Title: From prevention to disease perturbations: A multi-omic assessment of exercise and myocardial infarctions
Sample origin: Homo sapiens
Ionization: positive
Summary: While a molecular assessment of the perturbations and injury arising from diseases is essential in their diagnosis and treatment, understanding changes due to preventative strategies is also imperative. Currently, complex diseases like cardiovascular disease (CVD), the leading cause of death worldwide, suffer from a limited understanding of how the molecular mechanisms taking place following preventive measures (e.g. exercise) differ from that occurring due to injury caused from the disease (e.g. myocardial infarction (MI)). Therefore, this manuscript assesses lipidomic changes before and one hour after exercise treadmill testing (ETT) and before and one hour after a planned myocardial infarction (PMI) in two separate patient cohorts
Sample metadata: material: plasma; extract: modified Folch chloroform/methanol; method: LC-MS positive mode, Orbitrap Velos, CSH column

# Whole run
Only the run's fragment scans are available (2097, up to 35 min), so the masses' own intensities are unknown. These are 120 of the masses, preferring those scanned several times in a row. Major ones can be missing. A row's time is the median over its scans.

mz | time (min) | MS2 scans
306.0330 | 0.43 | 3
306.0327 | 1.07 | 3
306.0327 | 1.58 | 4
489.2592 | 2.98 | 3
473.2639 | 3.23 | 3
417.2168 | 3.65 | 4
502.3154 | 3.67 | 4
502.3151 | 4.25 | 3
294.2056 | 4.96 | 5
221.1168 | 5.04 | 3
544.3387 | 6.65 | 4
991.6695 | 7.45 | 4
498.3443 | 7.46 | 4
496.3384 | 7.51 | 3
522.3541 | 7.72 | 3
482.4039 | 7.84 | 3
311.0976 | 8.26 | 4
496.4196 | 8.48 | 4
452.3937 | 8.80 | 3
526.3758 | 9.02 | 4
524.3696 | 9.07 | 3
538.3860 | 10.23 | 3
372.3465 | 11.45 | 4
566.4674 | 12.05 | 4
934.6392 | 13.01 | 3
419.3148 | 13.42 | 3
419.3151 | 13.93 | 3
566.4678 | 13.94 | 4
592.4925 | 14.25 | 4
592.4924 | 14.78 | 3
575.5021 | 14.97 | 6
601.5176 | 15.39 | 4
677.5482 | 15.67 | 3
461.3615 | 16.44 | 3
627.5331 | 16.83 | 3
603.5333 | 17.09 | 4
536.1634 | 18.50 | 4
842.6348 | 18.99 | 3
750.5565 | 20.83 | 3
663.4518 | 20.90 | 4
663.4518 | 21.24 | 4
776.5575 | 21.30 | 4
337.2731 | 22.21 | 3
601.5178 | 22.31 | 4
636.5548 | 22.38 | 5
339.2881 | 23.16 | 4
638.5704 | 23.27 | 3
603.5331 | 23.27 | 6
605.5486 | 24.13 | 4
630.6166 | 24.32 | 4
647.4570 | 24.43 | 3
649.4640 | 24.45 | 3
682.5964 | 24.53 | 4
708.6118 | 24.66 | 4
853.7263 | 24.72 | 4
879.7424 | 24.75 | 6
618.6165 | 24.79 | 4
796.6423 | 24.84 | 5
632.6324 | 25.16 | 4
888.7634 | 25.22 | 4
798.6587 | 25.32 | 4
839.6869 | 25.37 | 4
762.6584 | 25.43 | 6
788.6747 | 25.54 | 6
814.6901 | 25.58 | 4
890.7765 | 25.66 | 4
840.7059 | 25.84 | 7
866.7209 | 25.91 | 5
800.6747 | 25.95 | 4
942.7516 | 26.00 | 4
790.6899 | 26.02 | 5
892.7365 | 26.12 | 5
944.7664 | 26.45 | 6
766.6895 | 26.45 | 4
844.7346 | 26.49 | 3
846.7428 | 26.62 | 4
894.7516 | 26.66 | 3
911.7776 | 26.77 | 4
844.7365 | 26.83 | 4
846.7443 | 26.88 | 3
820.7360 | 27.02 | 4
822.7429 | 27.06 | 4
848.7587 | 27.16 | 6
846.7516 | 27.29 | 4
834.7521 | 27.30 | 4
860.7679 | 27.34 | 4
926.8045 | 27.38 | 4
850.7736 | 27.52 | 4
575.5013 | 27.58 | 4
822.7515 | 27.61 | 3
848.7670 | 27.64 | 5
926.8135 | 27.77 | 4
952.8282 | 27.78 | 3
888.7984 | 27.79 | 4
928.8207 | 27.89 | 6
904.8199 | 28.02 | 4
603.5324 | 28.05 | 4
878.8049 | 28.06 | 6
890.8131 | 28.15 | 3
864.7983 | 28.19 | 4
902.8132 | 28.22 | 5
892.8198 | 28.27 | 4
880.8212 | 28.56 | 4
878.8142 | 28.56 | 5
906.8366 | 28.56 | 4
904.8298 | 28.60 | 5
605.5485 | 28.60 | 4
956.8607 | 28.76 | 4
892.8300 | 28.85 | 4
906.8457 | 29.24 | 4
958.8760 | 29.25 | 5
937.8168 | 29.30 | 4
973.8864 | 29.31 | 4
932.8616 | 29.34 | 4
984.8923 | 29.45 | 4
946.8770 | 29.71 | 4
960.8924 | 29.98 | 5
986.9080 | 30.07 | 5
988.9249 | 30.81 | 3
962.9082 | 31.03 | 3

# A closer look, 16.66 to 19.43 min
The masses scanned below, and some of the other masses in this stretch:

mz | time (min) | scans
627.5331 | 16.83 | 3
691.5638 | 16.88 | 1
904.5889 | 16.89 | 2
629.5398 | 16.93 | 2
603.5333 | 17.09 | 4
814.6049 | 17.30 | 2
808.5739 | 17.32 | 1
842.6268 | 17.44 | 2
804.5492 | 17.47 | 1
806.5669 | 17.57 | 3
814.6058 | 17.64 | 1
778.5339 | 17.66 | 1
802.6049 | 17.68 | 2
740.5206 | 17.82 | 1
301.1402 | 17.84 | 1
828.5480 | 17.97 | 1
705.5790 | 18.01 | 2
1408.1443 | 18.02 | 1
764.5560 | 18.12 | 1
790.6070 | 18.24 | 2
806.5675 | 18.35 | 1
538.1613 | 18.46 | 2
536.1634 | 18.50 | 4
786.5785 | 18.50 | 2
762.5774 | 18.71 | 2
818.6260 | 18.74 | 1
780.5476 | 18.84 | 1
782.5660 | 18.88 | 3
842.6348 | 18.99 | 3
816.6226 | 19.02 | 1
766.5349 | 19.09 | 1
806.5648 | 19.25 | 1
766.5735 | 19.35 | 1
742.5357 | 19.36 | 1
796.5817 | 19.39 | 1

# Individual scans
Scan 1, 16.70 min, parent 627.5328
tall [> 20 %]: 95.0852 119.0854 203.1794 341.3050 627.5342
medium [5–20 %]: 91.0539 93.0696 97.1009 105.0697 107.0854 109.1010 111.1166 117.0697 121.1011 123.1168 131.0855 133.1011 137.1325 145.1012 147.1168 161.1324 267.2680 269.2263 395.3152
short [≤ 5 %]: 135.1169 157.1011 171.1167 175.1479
Tentative composition C41H71O4+.
Peaks: 627.5342 = C41H71O4+ (precursor) | 395.3152 = C24H43O4+ | 341.3050 = C21H41O3+ | 269.2263 = C20H29+ | 267.2680 = C18H35O+ | 203.1794 = C15H23+ | 175.1479 = C13H19+ | 171.1167 = C13H15+ | 161.1324 = C12H17+ | 157.1011 = C12H13+ | 147.1168 = C11H15+ | 145.1012 = C11H13+ | 137.1325 = C10H17+ | 135.1169 = C10H15+ | 133.1011 = C10H13+ | 131.0855 = C10H11+ | 123.1168 = C9H15+ | 121.1011 = C9H13+ | 119.0854 = C9H11+ | 117.0697 = C9H9+ | 111.1166 = C8H15+ | 109.1010 = C8H13+ | 107.0854 = C8H11+ | 105.0697 = C8H9+ | 97.1009 = C7H13+ | 95.0852 = C7H11+ | 93.0696 = C7H9+ | 91.0539 = C7H7+

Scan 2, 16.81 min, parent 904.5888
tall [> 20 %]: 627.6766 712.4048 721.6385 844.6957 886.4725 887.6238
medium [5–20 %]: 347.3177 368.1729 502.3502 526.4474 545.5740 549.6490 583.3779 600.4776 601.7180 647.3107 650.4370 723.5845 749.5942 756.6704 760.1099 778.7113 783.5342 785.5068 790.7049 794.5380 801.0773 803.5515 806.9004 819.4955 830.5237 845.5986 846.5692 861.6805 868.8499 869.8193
Tentative composition C47H87NO13P+.

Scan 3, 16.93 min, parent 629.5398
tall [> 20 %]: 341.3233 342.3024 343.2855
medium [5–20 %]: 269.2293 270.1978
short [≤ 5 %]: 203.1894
Tentative composition C41H71O4+. The selected precursor is its M+2 isotope peak.

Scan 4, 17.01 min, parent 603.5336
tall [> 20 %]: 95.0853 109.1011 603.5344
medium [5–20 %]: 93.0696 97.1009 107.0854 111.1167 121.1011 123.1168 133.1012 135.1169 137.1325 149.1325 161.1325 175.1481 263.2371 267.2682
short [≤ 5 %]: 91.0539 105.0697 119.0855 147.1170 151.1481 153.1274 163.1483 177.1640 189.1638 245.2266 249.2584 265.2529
Likely formula C39H72O5 ([M+H-H2O]+, ion C39H71O4+). (p = 0.92).
Peaks: 603.5344 = C39H71O4+ (precursor) | 267.2682 = C18H35O+ | 265.2529 = C18H33O+ | 263.2371 = C18H31O+ | 249.2584 = C18H33+ | 245.2266 = C18H29+ | 189.1638 = C14H21+ | 177.1640 = C13H21+ | 175.1481 = C13H19+ | 163.1483 = C12H19+ | 161.1325 = C12H17+ | 153.1274 = C10H17O+ | 151.1481 = C11H19+ | 149.1325 = C11H17+ | 147.1170 = C11H15+ | 137.1325 = C10H17+ | 135.1169 = C10H15+ | 133.1012 = C10H13+ | 123.1168 = C9H15+ | 121.1011 = C9H13+ | 119.0855 = C9H11+ | 111.1167 = C8H15+ | 109.1011 = C8H13+ | 107.0854 = C8H11+ | 105.0697 = C8H9+ | 97.1009 = C7H13+ | 95.0853 = C7H11+ | 93.0696 = C7H9+ | 91.0539 = C7H7+

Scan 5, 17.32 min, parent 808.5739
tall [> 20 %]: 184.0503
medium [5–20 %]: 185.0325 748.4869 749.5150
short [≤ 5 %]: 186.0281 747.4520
Tentatively the lipid PC 38:6 (C46H80NO8P, [M+H]+). The selected precursor is its M+2 isotope peak. (p = 0.55)

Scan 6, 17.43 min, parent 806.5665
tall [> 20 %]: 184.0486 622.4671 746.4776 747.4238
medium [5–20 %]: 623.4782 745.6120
Tentative composition C46H81NO8P+. This scan alone may not settle the call. Much of the strong signal is not assigned to this ion.

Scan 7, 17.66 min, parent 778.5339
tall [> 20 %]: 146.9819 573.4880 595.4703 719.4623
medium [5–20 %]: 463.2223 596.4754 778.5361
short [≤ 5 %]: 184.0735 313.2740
Tentative composition C42H78NNaO8P+. (p = 0.51). Class: Glycerophospholipids.
Peaks: 778.5361 = C42H78NNaO8P+ (precursor) | 719.4623 = C39H69NaO8P+ (loss of C3H9N) | 573.4880 = C37H65O4+ | 463.2223 = C23H37NaO6P+ | 313.2740 = C19H37O3+ | 146.9819 = C2H5NaO4P+

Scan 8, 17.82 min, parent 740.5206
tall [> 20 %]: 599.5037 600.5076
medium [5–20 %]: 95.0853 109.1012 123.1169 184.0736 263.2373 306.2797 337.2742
The ion is C41H75NO8P+. (p = 1.00). Class: Glycerophospholipids.
Peaks: 599.5037 = C39H67O4+ (loss of C2H8NO4P) | 337.2742 = C21H37O3+ | 306.2797 = C20H36NO+ | 263.2373 = C18H31O+ | 184.0736 = C5H15NO4P+ | 123.1169 = C9H15+ | 109.1012 = C8H13+ | 95.0853 = C7H11+

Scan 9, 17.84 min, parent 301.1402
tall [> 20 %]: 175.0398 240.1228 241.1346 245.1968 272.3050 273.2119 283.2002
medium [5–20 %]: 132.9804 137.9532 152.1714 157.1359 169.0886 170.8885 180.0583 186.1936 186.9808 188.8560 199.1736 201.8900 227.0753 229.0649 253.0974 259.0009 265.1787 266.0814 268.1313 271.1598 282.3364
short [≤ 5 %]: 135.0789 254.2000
Tentative composition C16H22NaO4+. This scan alone may not settle the call.

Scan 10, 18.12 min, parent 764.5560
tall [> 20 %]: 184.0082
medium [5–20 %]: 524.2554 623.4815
Tentative composition C44H79NO7P+. This scan alone may not settle the call.

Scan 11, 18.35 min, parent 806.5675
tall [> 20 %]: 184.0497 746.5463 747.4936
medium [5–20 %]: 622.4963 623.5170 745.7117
Tentatively the lipid PC 38:6 (C46H80NO8P, [M+H]+). (p = 0.61).
Peaks: 747.4936 = C43H72O8P+ (loss of C3H9N) | 746.5463 = C44H77NO6P+ (loss of C2H4O2)

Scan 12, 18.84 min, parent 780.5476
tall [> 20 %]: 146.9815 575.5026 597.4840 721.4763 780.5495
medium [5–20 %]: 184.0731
Likely formula C42H80NO8P ([M+Na]+, ion C42H80NNaO8P+). (p = 0.83).
Peaks: 780.5495 = C42H80NNaO8P+ (precursor) | 721.4763 = C39H71NaO8P+ (loss of C3H9N) | 146.9815 = C2H5NaO4P+

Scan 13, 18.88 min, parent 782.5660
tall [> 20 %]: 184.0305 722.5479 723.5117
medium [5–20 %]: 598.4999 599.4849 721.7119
Likely formula C44H80NO8P ([M+H]+, ion C44H81NO8P+). (p = 0.72).
Peaks: 722.5479 = C42H77NO6P+ (loss of C2H4O2) | 598.4999 = C42H64NO+

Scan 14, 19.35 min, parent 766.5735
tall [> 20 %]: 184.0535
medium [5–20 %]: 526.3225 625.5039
Tentative composition C44H81NO7P+. This scan alone may not settle the call.

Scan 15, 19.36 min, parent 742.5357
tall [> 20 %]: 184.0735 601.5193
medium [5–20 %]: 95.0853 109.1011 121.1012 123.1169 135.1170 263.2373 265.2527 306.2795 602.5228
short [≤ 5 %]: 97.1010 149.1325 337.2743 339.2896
The ion is C41H77NO8P+. (p = 1.00). Class: Glycerophospholipids.
Peaks: 601.5193 = C39H69O4+ (loss of C2H8NO4P) | 339.2896 = C21H39O3+ | 337.2743 = C21H37O3+ | 306.2795 = C20H36NO+ | 265.2527 = C18H33O+ | 263.2373 = C18H31O+ | 184.0735 = C5H15NO4P+ | 149.1325 = C11H17+ | 135.1170 = C10H15+ | 123.1169 = C9H15+ | 121.1012 = C9H13+ | 109.1011 = C8H13+ | 97.1010 = C7H13+ | 95.0853 = C7H11+

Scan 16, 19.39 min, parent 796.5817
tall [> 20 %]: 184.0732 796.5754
The ion is C45H83NO8P+. (p = 0.98).
Peaks: 796.5754 = C45H83NO8P+ (precursor) | 184.0732 = C5H15NO4P+

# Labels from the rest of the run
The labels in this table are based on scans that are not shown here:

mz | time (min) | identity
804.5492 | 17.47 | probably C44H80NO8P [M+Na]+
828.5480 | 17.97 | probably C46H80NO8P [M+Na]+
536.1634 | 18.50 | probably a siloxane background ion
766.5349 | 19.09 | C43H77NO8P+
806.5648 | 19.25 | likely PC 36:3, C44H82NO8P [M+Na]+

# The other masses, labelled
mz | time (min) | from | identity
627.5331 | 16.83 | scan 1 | tentatively C41H71O4+
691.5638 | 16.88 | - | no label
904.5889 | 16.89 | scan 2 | tentatively C47H87NO13P+
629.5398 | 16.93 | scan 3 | perhaps an isotope peak of C41H71O4+
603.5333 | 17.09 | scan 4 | probably C39H72O5 [M+H-H2O]+
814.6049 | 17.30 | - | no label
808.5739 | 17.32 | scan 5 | perhaps an isotope peak of C46H81NO8P+
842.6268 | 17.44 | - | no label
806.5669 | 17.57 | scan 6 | tentatively C46H81NO8P+ (the spectrum may be mixed)
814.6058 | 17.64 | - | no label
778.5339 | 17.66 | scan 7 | tentatively C42H78NNaO8P+
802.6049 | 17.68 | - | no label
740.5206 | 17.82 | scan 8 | C41H75NO8P+
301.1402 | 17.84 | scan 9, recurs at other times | tentatively C16H22NaO4+ (perhaps background, or a peak's tail)
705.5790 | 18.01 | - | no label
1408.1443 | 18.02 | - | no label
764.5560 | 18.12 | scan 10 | tentatively C44H79NO7P+
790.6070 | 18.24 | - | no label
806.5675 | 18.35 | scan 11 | tentatively PC 38:6, C46H80NO8P [M+H]+
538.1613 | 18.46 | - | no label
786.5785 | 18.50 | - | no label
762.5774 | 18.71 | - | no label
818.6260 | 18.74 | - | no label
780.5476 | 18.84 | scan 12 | probably C42H80NO8P [M+Na]+
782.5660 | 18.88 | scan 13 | probably C44H80NO8P [M+H]+
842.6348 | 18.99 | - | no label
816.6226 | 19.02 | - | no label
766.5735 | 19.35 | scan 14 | tentatively C44H81NO7P+
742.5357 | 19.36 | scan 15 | C41H77NO8P+
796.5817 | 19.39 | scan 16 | C45H83NO8P+